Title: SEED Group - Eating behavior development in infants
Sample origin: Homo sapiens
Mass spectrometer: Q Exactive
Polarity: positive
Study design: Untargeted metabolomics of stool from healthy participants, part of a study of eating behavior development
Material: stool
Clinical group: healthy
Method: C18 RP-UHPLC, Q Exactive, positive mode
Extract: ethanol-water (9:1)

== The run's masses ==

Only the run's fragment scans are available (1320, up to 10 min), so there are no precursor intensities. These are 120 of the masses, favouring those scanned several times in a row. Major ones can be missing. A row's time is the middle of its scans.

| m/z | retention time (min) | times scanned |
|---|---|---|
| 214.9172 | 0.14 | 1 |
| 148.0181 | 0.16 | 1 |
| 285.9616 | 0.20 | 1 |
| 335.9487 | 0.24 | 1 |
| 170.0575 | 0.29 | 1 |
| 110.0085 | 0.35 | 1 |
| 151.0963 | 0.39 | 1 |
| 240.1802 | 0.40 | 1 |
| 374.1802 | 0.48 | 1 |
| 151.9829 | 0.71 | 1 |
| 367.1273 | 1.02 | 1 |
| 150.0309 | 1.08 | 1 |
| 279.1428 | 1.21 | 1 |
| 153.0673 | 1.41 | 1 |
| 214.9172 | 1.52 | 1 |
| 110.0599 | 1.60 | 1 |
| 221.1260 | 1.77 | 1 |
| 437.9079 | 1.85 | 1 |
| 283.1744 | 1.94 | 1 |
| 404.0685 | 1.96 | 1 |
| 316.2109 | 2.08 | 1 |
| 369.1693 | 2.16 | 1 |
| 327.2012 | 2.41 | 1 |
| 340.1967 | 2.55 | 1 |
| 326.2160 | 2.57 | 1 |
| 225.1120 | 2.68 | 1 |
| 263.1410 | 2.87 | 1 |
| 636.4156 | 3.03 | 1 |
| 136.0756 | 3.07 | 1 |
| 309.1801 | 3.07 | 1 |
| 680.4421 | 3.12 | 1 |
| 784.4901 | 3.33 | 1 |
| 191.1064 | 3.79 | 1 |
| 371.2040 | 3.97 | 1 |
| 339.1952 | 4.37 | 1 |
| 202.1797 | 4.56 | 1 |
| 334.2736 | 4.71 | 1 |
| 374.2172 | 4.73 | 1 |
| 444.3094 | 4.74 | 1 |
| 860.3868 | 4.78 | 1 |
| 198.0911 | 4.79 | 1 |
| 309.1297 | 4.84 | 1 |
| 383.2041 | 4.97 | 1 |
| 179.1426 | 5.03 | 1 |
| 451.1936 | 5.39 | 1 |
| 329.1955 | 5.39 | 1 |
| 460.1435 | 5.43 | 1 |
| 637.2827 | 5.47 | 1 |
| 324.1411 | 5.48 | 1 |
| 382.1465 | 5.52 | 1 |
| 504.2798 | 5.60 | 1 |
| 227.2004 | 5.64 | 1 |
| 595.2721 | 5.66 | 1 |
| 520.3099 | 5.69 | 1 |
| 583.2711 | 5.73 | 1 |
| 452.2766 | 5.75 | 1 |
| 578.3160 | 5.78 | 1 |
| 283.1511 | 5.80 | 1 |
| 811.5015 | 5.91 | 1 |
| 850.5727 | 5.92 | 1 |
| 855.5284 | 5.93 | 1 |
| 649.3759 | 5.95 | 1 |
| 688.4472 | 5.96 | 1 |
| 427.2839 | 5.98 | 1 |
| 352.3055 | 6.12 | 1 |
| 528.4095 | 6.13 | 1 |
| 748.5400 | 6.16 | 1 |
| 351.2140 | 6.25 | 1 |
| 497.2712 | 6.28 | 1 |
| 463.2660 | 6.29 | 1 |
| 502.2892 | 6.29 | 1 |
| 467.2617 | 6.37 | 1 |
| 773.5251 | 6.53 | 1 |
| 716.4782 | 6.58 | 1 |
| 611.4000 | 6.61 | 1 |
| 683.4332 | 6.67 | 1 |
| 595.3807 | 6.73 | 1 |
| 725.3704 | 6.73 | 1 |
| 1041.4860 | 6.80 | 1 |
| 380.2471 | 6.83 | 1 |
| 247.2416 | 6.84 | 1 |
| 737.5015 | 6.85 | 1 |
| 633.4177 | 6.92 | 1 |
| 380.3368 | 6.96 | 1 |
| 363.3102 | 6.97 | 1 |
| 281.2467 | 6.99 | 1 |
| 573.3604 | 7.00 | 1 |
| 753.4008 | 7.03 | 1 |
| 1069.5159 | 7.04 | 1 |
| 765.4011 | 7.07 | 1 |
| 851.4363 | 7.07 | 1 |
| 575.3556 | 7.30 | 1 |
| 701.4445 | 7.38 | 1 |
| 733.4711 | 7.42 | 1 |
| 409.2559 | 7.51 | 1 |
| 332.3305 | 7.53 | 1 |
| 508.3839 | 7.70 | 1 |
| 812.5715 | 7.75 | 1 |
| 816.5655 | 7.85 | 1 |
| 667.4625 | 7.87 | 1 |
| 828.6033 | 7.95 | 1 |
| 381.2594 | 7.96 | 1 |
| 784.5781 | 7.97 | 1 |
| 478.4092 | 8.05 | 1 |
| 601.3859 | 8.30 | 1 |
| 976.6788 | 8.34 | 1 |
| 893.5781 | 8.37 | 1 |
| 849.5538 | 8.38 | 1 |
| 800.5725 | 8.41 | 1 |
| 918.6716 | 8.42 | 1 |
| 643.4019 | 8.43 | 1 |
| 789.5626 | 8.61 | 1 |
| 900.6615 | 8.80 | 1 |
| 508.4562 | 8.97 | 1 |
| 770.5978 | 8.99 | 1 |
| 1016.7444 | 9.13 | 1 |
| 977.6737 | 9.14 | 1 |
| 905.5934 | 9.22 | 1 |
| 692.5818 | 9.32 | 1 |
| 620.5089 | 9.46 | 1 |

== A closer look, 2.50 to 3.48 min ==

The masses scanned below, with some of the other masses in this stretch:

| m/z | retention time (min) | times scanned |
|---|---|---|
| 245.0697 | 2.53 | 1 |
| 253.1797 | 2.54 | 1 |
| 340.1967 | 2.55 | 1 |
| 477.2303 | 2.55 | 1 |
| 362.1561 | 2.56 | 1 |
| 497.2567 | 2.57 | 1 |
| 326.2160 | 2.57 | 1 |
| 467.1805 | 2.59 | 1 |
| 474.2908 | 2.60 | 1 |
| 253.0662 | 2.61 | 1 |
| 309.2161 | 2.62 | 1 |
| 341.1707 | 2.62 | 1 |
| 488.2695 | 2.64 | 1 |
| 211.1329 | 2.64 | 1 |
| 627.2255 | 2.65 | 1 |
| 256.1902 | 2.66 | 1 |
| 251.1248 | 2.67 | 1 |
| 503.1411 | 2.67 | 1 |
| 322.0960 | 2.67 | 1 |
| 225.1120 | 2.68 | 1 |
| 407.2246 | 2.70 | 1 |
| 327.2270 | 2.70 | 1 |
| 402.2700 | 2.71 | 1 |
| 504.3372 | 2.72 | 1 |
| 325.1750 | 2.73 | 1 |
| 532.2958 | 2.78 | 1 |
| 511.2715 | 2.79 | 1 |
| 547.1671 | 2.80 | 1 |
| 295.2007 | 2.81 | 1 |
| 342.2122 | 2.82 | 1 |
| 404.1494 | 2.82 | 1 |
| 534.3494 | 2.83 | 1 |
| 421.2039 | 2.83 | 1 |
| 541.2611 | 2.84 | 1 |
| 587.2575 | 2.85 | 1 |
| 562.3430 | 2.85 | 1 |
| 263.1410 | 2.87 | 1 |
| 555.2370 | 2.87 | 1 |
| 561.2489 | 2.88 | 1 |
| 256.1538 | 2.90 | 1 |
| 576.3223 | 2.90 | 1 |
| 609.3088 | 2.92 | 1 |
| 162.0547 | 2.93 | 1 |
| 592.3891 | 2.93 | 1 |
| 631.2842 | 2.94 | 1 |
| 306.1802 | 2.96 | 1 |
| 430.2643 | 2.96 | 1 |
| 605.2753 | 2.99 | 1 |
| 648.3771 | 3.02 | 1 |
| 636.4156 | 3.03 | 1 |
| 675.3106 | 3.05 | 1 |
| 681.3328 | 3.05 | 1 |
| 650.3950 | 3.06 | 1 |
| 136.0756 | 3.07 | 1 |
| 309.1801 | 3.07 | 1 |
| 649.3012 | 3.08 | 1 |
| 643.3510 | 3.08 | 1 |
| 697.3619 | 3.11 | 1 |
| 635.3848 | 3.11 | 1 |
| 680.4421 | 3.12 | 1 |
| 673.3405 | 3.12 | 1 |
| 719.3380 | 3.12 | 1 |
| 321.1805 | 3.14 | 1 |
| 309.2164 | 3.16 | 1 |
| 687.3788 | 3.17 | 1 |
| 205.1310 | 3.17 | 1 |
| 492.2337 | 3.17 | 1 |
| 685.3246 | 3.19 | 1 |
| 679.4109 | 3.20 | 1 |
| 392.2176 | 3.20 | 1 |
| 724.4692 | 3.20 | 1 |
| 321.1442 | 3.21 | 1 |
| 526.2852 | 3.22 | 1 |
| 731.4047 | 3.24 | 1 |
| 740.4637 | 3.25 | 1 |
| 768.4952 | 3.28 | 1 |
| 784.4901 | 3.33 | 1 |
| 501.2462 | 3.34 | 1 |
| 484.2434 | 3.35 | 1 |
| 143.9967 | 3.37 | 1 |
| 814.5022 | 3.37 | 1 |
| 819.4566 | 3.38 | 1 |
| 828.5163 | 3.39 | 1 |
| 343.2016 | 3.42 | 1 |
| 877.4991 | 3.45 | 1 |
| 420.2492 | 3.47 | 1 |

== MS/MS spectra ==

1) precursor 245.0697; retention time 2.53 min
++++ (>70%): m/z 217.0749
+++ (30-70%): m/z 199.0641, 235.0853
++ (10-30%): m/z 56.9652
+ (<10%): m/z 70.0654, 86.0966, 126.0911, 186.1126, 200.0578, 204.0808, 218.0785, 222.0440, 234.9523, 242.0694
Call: Precursor loses CO to 217.0749, CH2O2 to 199.0641. Low-mass fragments fit 126.0911 C7H12NO+, 86.0966 C5H12N+, 70.0654 C4H8N+.

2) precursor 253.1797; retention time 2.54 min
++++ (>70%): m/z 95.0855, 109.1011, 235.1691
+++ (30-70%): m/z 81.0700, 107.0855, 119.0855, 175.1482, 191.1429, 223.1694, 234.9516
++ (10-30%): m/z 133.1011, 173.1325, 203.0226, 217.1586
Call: Likely formula C15H24O3 ([M+H]+, ion C15H25O3+).
Fragment ions:
235.1691 C15H23O2+
223.1694 C14H23O2+
217.1586 C15H21O+
191.1429 C13H19O+
175.1482 C13H19+
173.1325 C13H17+
119.0855 C9H11+
109.1011 C8H13+
107.0855 C8H11+
95.0855 C7H11+
81.0700 C6H9+

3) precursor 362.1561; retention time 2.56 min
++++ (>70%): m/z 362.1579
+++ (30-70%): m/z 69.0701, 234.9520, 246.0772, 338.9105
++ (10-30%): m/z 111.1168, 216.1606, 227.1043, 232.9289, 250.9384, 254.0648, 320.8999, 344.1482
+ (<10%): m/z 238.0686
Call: Tentative composition C17H25NNaO6+. This ion alone may not settle the call.

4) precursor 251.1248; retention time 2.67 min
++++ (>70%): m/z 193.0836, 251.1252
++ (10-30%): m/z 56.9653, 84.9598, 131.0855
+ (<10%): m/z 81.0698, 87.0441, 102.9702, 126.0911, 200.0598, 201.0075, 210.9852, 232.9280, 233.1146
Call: Likely formula C12H20O4 ([M+Na]+, ion C12H20NaO4+).
Fragment ions:
251.1252 C12H20NaO4+ precursor
233.1146 C12H18NaO3+
193.0836 C9H14NaO3+
131.0855 C10H11+
87.0441 C4H7O2+
81.0698 C6H9+

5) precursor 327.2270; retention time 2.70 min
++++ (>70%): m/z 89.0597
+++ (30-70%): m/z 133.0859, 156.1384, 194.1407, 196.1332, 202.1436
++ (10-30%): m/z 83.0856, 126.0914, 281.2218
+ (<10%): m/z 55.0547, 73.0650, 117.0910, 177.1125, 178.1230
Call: Tentative composition C17H31N2O4+.
Fragment ions:
281.2218 C16H29N2O2+
202.1436 C10H20NO3+
196.1332 C11H18NO2+
194.1407 C11H18N2O+•
178.1230 C11H16NO+
156.1384 C9H18NO+
126.0914 C7H12NO+
117.0910 C6H13O2+
83.0856 C6H11+
73.0650 C4H9O+
55.0547 C4H7+

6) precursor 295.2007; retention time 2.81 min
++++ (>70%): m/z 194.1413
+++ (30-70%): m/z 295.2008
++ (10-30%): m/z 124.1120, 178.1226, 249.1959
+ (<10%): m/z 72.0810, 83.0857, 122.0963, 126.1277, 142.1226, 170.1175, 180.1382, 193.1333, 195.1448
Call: Tentative composition C16H27N2O3+.
Fragment ions:
295.2008 C16H27N2O3+ precursor
249.1959 C15H25N2O+
194.1413 C11H18N2O+•
178.1226 C11H16NO+
170.1175 C9H16NO2+
142.1226 C8H16NO+
126.1277 C8H16N+
124.1120 C8H14N+
122.0963 C8H12N+
72.0810 C4H10N+

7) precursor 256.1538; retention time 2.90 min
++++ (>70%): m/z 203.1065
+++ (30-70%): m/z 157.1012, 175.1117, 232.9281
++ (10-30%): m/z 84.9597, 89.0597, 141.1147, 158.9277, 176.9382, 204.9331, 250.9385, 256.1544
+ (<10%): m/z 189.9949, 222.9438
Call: Likely formula C13H18O4 ([M+NH4]+, ion C13H22NO4+).
Fragment ions:
256.1544 C13H22NO4+ precursor
203.1065 C13H15O2+
175.1117 C12H15O+
157.1012 C12H13+
89.0597 C4H9O2+

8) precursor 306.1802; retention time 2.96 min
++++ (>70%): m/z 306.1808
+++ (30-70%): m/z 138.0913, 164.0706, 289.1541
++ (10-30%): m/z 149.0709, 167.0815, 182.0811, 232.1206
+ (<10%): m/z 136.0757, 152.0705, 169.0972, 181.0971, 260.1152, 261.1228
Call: Tentative composition C16H24N3O3+.
Fragment ions:
306.1808 C16H24N3O3+ precursor
289.1541 C16H21N2O3+
261.1228 C14H17N2O3+
260.1152 C14H16N2O3+•
232.1206 C13H16N2O2+•
182.0811 C9H12NO3+
181.0971 C9H13N2O2+
169.0972 C8H13N2O2+
167.0815 C8H11N2O2+
164.0706 C9H10NO2+
152.0705 C8H10NO2+
149.0709 C8H9N2O+
138.0913 C8H12NO+
136.0757 C8H10NO+

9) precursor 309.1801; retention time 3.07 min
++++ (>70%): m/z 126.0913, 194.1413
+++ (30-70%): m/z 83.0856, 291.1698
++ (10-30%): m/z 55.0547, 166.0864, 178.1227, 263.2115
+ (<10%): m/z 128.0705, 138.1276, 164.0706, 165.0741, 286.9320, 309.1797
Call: Tentative composition C16H25N2O4+. This scan alone may not settle the call.
Fragment ions:
309.1797 C16H25N2O4+ precursor
291.1698 C16H23N2O3+
194.1413 C11H18N2O+•
178.1227 C11H16NO+
166.0864 C9H12NO2+
164.0706 C9H10NO2+
138.1276 C9H16N+
128.0705 C6H10NO2+
126.0913 C7H12NO+
83.0856 C6H11+
55.0547 C4H7+

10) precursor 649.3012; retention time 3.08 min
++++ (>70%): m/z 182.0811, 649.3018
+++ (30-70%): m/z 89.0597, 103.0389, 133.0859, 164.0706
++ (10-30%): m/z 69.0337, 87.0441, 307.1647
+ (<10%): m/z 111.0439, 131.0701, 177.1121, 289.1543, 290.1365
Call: Low-mass fragments fit 131.0701 C6H11O3+, 111.0439 C6H7O2+, 103.0389 C4H7O3+, 89.0597 C4H9O2+, 87.0441 C4H7O2+, 69.0337 C4H5O+. Possible markers: 89.0597 (polyethylene glycol unit). Candidate ion formulas, none certain: C25H49N2O17+ 0.20.

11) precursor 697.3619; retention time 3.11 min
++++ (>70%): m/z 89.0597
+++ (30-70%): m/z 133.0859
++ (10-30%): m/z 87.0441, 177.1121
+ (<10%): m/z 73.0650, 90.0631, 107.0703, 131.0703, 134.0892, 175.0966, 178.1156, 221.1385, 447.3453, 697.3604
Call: Tentative composition C32H57O16+. This scan alone may not settle the call.
Fragment ions:
697.3604 C32H57O16+ precursor
177.1121 C8H17O4+
131.0703 C6H11O3+
89.0597 C4H9O2+
87.0441 C4H7O2+

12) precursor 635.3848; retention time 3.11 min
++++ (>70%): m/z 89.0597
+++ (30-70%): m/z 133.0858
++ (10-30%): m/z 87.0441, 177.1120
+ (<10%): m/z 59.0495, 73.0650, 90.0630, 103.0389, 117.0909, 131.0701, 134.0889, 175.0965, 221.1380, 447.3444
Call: [M+H]+ of C28H58O15, probably HO-PEG14-OH, OCCOCCOCCOCCOCCOCCOCCOCCOCCOCCOCCOCCOCCOCCO. Likely class: Organooxygen compounds.
Chance of each structure for C28H58O15 [M+H]+:
HO-PEG14-OH, OCCOCCOCCOCCOCCOCCOCCOCCOCCOCCOCCOCCOCCOCCO (0.83)
other (0.17)
Fragment ions:
177.1120 C8H17O4+
131.0701 C6H11O3+
103.0389 C4H7O3+
89.0597 C4H9O2+
87.0441 C4H7O2+

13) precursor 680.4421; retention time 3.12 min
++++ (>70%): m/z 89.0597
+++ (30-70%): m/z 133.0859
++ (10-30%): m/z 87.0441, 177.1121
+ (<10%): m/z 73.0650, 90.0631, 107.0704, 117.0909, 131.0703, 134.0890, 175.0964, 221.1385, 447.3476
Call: Likely formula C30H62O15 ([M+NH4]+, ion C30H66NO15+). Likely class: Organooxygen compounds.
Chance of each structure for C30H62O15 [M+NH4]+:
CCOCCOCCOCCOCCOCCOCCOCCOCCOCCOCCOCCOCCOCCOCCO (0.43)
OCCOCCOCCOCCOCCOCCOCCCCOCCOCCOCCOCCOCCOCCOCCO (0.17)
other (0.40)
Fragment ions:
177.1121 C8H17O4+
89.0597 C4H9O2+
87.0441 C4H7O2+

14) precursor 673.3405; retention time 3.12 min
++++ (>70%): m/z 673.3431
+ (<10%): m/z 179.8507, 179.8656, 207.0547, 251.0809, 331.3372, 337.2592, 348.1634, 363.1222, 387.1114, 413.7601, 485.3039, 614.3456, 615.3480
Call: Comes out with scan 12, and together they fit one molecule, C28H58O15, as [M+H]+ there and [M+K]+ here. The ion is then C28H58KO15+.

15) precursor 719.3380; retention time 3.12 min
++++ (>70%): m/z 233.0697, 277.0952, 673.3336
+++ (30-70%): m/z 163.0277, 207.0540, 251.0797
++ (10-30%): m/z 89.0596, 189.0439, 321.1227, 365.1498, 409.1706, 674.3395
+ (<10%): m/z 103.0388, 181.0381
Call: Precursor loses CH2O2 to 673.3336. Low-mass fragments fit 103.0388 C4H7O3+, 89.0596 C4H9O2+.

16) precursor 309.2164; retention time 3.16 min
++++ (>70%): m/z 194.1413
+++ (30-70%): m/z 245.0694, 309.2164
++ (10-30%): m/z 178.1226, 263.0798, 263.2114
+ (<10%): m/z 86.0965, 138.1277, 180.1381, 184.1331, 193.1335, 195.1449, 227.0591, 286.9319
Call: Precursor loses CH2O2 to 263.2114. Low-mass fragments fit 138.1277 C9H16N+.

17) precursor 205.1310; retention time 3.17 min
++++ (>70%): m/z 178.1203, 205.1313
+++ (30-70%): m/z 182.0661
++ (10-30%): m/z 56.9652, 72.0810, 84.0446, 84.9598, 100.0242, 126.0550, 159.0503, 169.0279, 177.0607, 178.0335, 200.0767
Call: Tentative composition C10H18N2NaO+.

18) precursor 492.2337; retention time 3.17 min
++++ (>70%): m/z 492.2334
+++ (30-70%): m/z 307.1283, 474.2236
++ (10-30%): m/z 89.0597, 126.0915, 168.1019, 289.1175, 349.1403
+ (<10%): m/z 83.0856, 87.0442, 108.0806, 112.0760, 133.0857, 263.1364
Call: Tentative composition C24H34N3O8+.
Fragment ions:
492.2334 C24H34N3O8+ precursor
474.2236 C24H32N3O7+
349.1403 C17H21N2O6+
307.1283 C15H19N2O5+
289.1175 C15H17N2O4+
168.1019 C9H14NO2+
126.0915 C7H12NO+
112.0760 C6H10NO+
108.0806 C7H10N+
89.0597 C4H9O2+
87.0442 C4H7O2+
83.0856 C6H11+

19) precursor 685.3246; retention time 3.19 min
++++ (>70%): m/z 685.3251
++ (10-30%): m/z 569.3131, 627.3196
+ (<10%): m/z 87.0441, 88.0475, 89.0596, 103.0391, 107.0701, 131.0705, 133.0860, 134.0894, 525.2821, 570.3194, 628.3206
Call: Tentative composition C28H54NaO17+.
Fragment ions:
685.3251 C28H54NaO17+ precursor
569.3131 C24H50NaO13+
103.0391 C4H7O3+
89.0596 C4H9O2+
87.0441 C4H7O2+

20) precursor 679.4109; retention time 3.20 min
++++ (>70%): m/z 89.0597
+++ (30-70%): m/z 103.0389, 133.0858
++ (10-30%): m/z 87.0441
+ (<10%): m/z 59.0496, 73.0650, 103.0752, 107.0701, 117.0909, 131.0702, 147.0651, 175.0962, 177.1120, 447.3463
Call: [M+H]+ of C30H62O16, probably HO-PEG15-OH, OCCOCCOCCOCCOCCOCCOCCOCCOCCOCCOCCOCCOCCOCCOCCO. Likely class: Organooxygen compounds.
Chance of each structure for C30H62O16 [M+H]+:
HO-PEG15-OH, OCCOCCOCCOCCOCCOCCOCCOCCOCCOCCOCCOCCOCCOCCOCCO (0.85)
other (0.15)
Fragment ions:
177.1120 C8H17O4+
131.0702 C6H11O3+
103.0389 C4H7O3+
89.0597 C4H9O2+
87.0441 C4H7O2+

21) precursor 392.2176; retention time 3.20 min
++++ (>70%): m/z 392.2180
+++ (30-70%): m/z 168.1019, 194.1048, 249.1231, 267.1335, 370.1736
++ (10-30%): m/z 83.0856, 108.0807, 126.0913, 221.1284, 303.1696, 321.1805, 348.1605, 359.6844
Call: Low-mass fragments fit 126.0913 C7H12NO+, 108.0807 C7H10N+, 83.0856 C6H11+.

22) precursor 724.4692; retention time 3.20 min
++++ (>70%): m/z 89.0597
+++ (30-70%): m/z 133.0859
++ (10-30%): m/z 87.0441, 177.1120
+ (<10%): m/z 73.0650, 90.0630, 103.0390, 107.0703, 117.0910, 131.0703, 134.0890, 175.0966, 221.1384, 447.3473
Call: Tentative composition C32H70NO16+.
Chance of each structure for C32H66O16 [M+NH4]+:
OCCOCCOCCOCCOCCOCCOCCOCCCCOCCOCCOCCOCCOCCOCCOCCO (in silico) (0.11)
CCOCCOCCOCCOCCOCCOCCOCCOCCOCCOCCOCCOCCOCCOCCOCCO (0.04)
other (0.85)
Fragment ions:
177.1120 C8H17O4+
131.0703 C6H11O3+
89.0597 C4H9O2+
87.0441 C4H7O2+

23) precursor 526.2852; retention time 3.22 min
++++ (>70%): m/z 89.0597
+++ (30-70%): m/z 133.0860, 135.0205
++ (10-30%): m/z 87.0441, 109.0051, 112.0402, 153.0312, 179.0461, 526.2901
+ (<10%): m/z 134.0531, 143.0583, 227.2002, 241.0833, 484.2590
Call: Low-mass fragments fit 89.0597 C4H9O2+, 87.0441 C4H7O2+. Possible markers: 89.0597 (polyethylene glycol unit).

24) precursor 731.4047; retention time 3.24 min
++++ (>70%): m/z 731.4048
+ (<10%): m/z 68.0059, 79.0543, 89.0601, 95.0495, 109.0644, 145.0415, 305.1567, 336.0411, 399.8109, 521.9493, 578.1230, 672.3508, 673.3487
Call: Tentative composition C31H64NaO17+. This ion alone may not settle the call.
Fragment ions:
731.4048 C31H64NaO17+ precursor
305.1567 C12H26NaO7+
109.0644 C7H9O+
95.0495 C6H7O+
89.0601 C4H9O2+
79.0543 C6H7+

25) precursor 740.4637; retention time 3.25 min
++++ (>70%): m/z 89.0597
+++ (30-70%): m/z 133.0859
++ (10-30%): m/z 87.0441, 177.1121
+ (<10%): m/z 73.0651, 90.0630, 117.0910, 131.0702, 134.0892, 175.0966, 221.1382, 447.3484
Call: [M+NH4]+ of C32H66O17, probably HO-PEG16-OH, OCCOCCOCCOCCOCCOCCOCCOCCOCCOCCOCCOCCOCCOCCOCCOCCO. Likely class: Organooxygen compounds.
Chance of each structure for C32H66O17 [M+NH4]+:
HO-PEG16-OH, OCCOCCOCCOCCOCCOCCOCCOCCOCCOCCOCCOCCOCCOCCOCCOCCO (0.84)
other (0.16)
Fragment ions:
177.1121 C8H17O4+
131.0702 C6H11O3+
89.0597 C4H9O2+
87.0441 C4H7O2+

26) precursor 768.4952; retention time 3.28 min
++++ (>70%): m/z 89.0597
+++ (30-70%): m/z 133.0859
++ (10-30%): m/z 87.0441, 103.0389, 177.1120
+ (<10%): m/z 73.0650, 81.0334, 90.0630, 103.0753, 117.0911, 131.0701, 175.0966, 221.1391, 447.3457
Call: Likely formula C34H70O17 ([M+NH4]+, ion C34H74NO17+). Likely class: Organooxygen compounds.
Chance of each structure for C34H70O17 [M+NH4]+:
CCC(CO)(COCCOCCOCCOCCOCCOCCOCCO)COCCOCCOCCOCCOCCOCCOCCO (in silico) (0.07)
CCC(COCCOCCOCCOCCO)(COCCOCCOCCOCCOCCO)COCCOCCOCCOCCOCCO (in silico) (0.04)
other (0.89)
Fragment ions:
177.1120 C8H17O4+
131.0701 C6H11O3+
103.0389 C4H7O3+
89.0597 C4H9O2+
87.0441 C4H7O2+

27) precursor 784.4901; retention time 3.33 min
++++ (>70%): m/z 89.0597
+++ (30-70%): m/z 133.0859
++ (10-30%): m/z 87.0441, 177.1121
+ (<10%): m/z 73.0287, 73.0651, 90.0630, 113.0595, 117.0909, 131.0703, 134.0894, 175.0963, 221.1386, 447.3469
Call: [M+NH4]+ of C34H70O18, probably HO-PEG17-OH, OCCOCCOCCOCCOCCOCCOCCOCCOCCOCCOCCOCCOCCOCCOCCOCCOCCO. Likely class: Organooxygen compounds.
Chance of each structure for C34H70O18 [M+NH4]+:
HO-PEG17-OH, OCCOCCOCCOCCOCCOCCOCCOCCOCCOCCOCCOCCOCCOCCOCCOCCOCCO (0.87)
other (0.13)
Fragment ions:
177.1121 C8H17O4+
131.0703 C6H11O3+
89.0597 C4H9O2+
87.0441 C4H7O2+

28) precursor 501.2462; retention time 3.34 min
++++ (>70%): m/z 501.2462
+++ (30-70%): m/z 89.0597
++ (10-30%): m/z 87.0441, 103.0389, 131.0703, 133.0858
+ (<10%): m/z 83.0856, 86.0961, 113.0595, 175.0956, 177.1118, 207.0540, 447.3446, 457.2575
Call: Tentative composition C26H38NaO8+.
Fragment ions:
501.2462 C26H38NaO8+ precursor
457.2575 C25H38NaO6+
177.1118 C8H17O4+
175.0956 C8H15O4+
131.0703 C6H11O3+
113.0595 C6H9O2+
103.0389 C4H7O3+
89.0597 C4H9O2+
87.0441 C4H7O2+
83.0856 C6H11+

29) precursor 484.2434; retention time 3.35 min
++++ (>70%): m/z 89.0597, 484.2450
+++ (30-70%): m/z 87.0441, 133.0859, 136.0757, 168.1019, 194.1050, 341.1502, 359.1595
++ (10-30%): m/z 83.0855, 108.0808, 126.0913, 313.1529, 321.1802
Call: Tentative composition C26H34N3O6+.
Fragment ions:
484.2450 C26H34N3O6+ precursor
359.1595 C19H23N2O5+
341.1502 C19H21N2O4+
321.1802 C17H25N2O4+
313.1529 C15H23NO6+•
194.1050 C10H14N2O2+•
168.1019 C9H14NO2+
136.0757 C8H10NO+
126.0913 C7H12NO+
108.0808 C7H10N+
87.0441 C4H7O2+
83.0855 C6H11+

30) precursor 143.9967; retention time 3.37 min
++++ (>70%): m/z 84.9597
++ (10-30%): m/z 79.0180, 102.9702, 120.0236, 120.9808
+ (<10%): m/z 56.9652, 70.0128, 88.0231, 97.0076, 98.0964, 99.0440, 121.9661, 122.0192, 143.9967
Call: Reads as inorganic or metal-containing ion.

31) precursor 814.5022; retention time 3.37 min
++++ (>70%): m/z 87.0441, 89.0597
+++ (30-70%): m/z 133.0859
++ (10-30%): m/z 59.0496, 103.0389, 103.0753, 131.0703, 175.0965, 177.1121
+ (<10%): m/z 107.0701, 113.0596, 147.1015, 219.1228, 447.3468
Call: Likely formula C35H72O19 ([M+NH4]+, ion C35H76NO19+). This scan alone may not settle the call.
Chance of each structure for C35H72O19 [M+NH4]+:
OCCOCCOCCOCCOCCOCCOCCOCCOCCOCCOCCOCCOCCOCCOCCOCCOCC(O)CO (in silico) (0.06)
OCCOCCOCCOCCOCC(COCCOCCOCCO)(COCCOCCOCCOCCO)COCCOCCOCCOCCO (0.04)
other (0.90)
Fragment ions:
447.3468 C28H47O4+
219.1228 C10H19O5+
177.1121 C8H17O4+
175.0965 C8H15O4+
131.0703 C6H11O3+
113.0596 C6H9O2+
103.0753 C5H11O2+
103.0389 C4H7O3+
89.0597 C4H9O2+
87.0441 C4H7O2+
59.0496 C3H7O+

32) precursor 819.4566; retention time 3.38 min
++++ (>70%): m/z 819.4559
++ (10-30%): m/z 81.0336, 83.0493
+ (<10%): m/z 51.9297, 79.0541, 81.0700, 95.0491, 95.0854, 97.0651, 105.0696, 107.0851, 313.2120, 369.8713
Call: Elutes with scan 31, and the two masses fit one molecule, C35H72O19, as [M+NH4]+ there and [M+Na]+ here. That would make the ion C35H72NaO19+.
Fragment ions:
819.4559 C35H72NaO19+ precursor
107.0851 C8H11+
105.0696 C8H9+
97.0651 C6H9O+
95.0854 C7H11+
95.0491 C6H7O+
83.0493 C5H7O+
81.0700 C6H9+
81.0336 C5H5O+
79.0541 C6H7+

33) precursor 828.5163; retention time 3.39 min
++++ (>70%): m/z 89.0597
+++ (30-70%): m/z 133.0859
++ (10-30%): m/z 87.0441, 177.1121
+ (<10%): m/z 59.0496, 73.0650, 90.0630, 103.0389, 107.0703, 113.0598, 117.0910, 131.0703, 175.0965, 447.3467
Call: [M+NH4]+ of C36H74O19, probably OCCOCCOCCOCCOCCOCCOCCOCCOCCOCCOCCOCCOCCOCCOCCOCCOCCOCCO. Likely class: Organooxygen compounds.
Chance of each structure for C36H74O19 [M+NH4]+:
OCCOCCOCCOCCOCCOCCOCCOCCOCCOCCOCCOCCOCCOCCOCCOCCOCCOCCO (0.70)
other (0.30)
Fragment ions:
177.1121 C8H17O4+
131.0703 C6H11O3+
103.0389 C4H7O3+
89.0597 C4H9O2+
87.0441 C4H7O2+

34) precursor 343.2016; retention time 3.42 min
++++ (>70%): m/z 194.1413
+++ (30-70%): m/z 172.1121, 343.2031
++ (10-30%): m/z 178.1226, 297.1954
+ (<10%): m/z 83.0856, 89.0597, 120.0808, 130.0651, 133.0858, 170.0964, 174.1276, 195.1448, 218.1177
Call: The ion is C20H27N2O3+. Likely class: Carboxylic acids and derivatives.
Fragment ions:
343.2031 C20H27N2O3+ precursor
297.1954 C19H25N2O+
218.1177 C13H16NO2+
194.1413 C11H18N2O+•
178.1226 C11H16NO+
172.1121 C12H14N+
170.0964 C12H12N+
130.0651 C9H8N+
120.0808 C8H10N+
83.0856 C6H11+

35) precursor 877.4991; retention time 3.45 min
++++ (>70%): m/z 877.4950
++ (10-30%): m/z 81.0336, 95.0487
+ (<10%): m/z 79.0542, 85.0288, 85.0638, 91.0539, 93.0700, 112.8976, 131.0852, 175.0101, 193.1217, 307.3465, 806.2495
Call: Tentatively OCCOCCOCCOCCOCCOCCOCCOCCOCCOCCOCCOCCOCCOCCOCCOCCOCCOCCOCCO (C38H78O20, [M+Na]+). Likely class: Organooxygen compounds. This ion alone may not settle the call.
Fragment ions:
877.4950 C38H78NaO20+ precursor
193.1217 C12H17O2+
131.0852 C10H11+
95.0487 C6H7O+
93.0700 C7H9+
91.0539 C7H7+
85.0638 C5H9O+
85.0288 C4H5O2+
81.0336 C5H5O+
79.0542 C6H7+

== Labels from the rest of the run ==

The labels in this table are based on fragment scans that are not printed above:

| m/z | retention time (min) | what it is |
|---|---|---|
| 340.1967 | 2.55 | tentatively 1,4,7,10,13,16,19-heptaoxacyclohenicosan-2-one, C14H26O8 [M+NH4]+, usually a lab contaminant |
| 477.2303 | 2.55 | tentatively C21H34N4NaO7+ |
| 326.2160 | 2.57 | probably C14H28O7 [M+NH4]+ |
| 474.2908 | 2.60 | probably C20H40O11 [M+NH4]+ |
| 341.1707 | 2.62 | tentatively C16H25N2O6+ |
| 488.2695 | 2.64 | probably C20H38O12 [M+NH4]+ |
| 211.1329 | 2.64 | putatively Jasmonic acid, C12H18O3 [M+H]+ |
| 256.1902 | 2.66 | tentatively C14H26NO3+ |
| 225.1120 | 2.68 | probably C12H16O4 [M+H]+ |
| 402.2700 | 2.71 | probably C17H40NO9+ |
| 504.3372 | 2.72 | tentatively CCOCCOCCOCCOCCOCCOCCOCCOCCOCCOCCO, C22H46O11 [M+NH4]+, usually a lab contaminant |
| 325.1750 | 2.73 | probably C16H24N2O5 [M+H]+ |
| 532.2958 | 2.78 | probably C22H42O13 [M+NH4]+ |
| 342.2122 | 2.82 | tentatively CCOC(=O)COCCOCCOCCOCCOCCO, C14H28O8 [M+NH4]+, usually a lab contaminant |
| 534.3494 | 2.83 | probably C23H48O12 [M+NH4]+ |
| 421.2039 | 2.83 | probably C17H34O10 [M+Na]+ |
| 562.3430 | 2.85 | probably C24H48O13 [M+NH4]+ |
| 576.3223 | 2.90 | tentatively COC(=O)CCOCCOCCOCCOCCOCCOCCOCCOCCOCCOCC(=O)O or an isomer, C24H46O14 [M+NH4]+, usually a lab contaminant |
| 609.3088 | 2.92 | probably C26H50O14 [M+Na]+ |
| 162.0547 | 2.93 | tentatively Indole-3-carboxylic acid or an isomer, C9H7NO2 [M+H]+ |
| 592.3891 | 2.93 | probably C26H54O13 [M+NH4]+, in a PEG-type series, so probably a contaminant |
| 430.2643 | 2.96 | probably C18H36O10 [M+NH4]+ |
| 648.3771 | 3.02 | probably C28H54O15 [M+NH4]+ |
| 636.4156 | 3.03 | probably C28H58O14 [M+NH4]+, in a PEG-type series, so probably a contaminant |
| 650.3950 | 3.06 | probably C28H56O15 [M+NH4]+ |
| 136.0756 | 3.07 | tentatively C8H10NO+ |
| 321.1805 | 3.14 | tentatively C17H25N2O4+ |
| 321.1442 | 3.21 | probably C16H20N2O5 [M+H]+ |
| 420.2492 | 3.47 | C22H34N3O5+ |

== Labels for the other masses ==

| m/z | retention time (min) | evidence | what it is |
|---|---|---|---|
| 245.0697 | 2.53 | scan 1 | not assigned |
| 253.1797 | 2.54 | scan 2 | probably C15H24O3 [M+H]+ |
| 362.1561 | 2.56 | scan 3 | tentatively C17H25NNaO6+ |
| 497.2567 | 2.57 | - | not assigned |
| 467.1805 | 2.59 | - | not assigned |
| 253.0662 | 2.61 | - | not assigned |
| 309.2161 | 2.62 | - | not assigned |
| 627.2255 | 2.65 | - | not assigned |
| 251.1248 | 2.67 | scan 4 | probably C12H20O4 [M+Na]+ |
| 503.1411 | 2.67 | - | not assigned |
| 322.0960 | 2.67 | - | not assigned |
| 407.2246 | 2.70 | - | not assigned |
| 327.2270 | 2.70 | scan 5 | tentatively C17H31N2O4+ |
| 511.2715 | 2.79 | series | probably an ethoxylated polymer, one of a series with steps of C2H4O |
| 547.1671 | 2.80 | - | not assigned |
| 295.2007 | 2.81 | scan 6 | tentatively C16H27N2O3+ |
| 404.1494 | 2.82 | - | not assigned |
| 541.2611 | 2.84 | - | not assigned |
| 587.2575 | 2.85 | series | probably an ethoxylated polymer, one of a series with steps of C2H4O |
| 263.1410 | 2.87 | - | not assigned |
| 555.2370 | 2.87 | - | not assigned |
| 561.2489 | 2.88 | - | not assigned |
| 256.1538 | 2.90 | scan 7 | probably C13H18O4 [M+NH4]+ |
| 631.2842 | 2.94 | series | probably an ethoxylated polymer, one of a series with steps of C2H4O |
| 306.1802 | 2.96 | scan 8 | tentatively C16H24N3O3+ |
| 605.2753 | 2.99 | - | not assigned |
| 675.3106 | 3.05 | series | probably an ethoxylated polymer, one of a series with steps of C2H4O |
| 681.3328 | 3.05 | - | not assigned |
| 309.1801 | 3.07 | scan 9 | tentatively C16H25N2O4+ |
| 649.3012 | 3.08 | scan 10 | not assigned |
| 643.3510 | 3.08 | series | probably an ethoxylated polymer, one of a series with steps of C2H4O |
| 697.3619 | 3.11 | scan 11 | tentatively C32H57O16+ |
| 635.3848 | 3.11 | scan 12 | likely HO-PEG14-OH, C28H58O15 [M+H]+, usually a lab contaminant |
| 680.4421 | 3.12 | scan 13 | probably C30H62O15 [M+NH4]+, in a PEG-type series, so probably a contaminant |
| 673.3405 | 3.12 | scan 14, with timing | probably [M+K]+ of the molecule that gives 635.3848 (likely HO-PEG14-OH), usually a lab contaminant |
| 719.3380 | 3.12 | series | probably an ethoxylated polymer, one of a series with steps of C2H4O |
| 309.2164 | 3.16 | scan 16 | not assigned |
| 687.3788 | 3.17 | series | probably an ethoxylated polymer, one of a series with steps of C2H4O |
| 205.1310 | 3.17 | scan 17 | tentatively C10H18N2NaO+ |
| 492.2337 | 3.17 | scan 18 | tentatively C24H34N3O8+ |
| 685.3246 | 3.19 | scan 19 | tentatively C28H54NaO17+ |
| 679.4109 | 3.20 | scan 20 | likely HO-PEG15-OH, C30H62O16 [M+H]+, usually a lab contaminant |
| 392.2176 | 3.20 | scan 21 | not assigned |
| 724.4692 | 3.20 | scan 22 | tentatively C32H70NO16+, in a PEG-type series, so probably a contaminant |
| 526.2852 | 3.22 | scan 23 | not assigned |
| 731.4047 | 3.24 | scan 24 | tentatively C31H64NaO17+, in a PEG-type series, so probably a contaminant |
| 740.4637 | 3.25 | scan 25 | likely HO-PEG16-OH, C32H66O17 [M+NH4]+, usually a lab contaminant |
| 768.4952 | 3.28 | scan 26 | probably C34H70O17 [M+NH4]+, in a PEG-type series, so probably a contaminant |
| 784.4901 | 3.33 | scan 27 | likely HO-PEG17-OH, C34H70O18 [M+NH4]+, usually a lab contaminant |
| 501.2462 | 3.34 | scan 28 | tentatively C26H38NaO8+ |
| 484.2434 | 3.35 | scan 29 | tentatively C26H34N3O6+ |
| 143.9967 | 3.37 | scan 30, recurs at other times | probably an inorganic or metal-containing ion (perhaps background, or a peak's tail) |
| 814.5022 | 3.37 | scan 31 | probably C35H72O19 [M+NH4]+ |
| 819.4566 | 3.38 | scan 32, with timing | probably [M+Na]+ of the molecule that gives 814.5022 (C35H72O19) |
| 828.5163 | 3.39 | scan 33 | likely OCCOCCOCCOCCOCCOCCOCCOCCOCCOCCOCCOCCOCCOCCOCCOCCOCCOCCO, C36H74O19 [M+NH4]+, usually a lab contaminant |
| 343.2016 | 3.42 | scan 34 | C20H27N2O3+ |
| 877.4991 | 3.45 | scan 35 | tentatively OCCOCCOCCOCCOCCOCCOCCOCCOCCOCCOCCOCCOCCOCCOCCOCCOCCOCCOCCO, C38H78O20 [M+Na]+, usually a lab contaminant |

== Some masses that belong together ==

- At 3.11 min, 2 masses probably come from one molecule, likely HO-PEG14-OH (C28H58O15), usually a lab contaminant: 635.3848 [M+H]+ and 673.3405 [M+K]+.
- At 3.37 min, 2 masses probably come from one molecule, C35H72O19: 814.5022 [M+NH4]+ and 819.4566 [M+Na]+.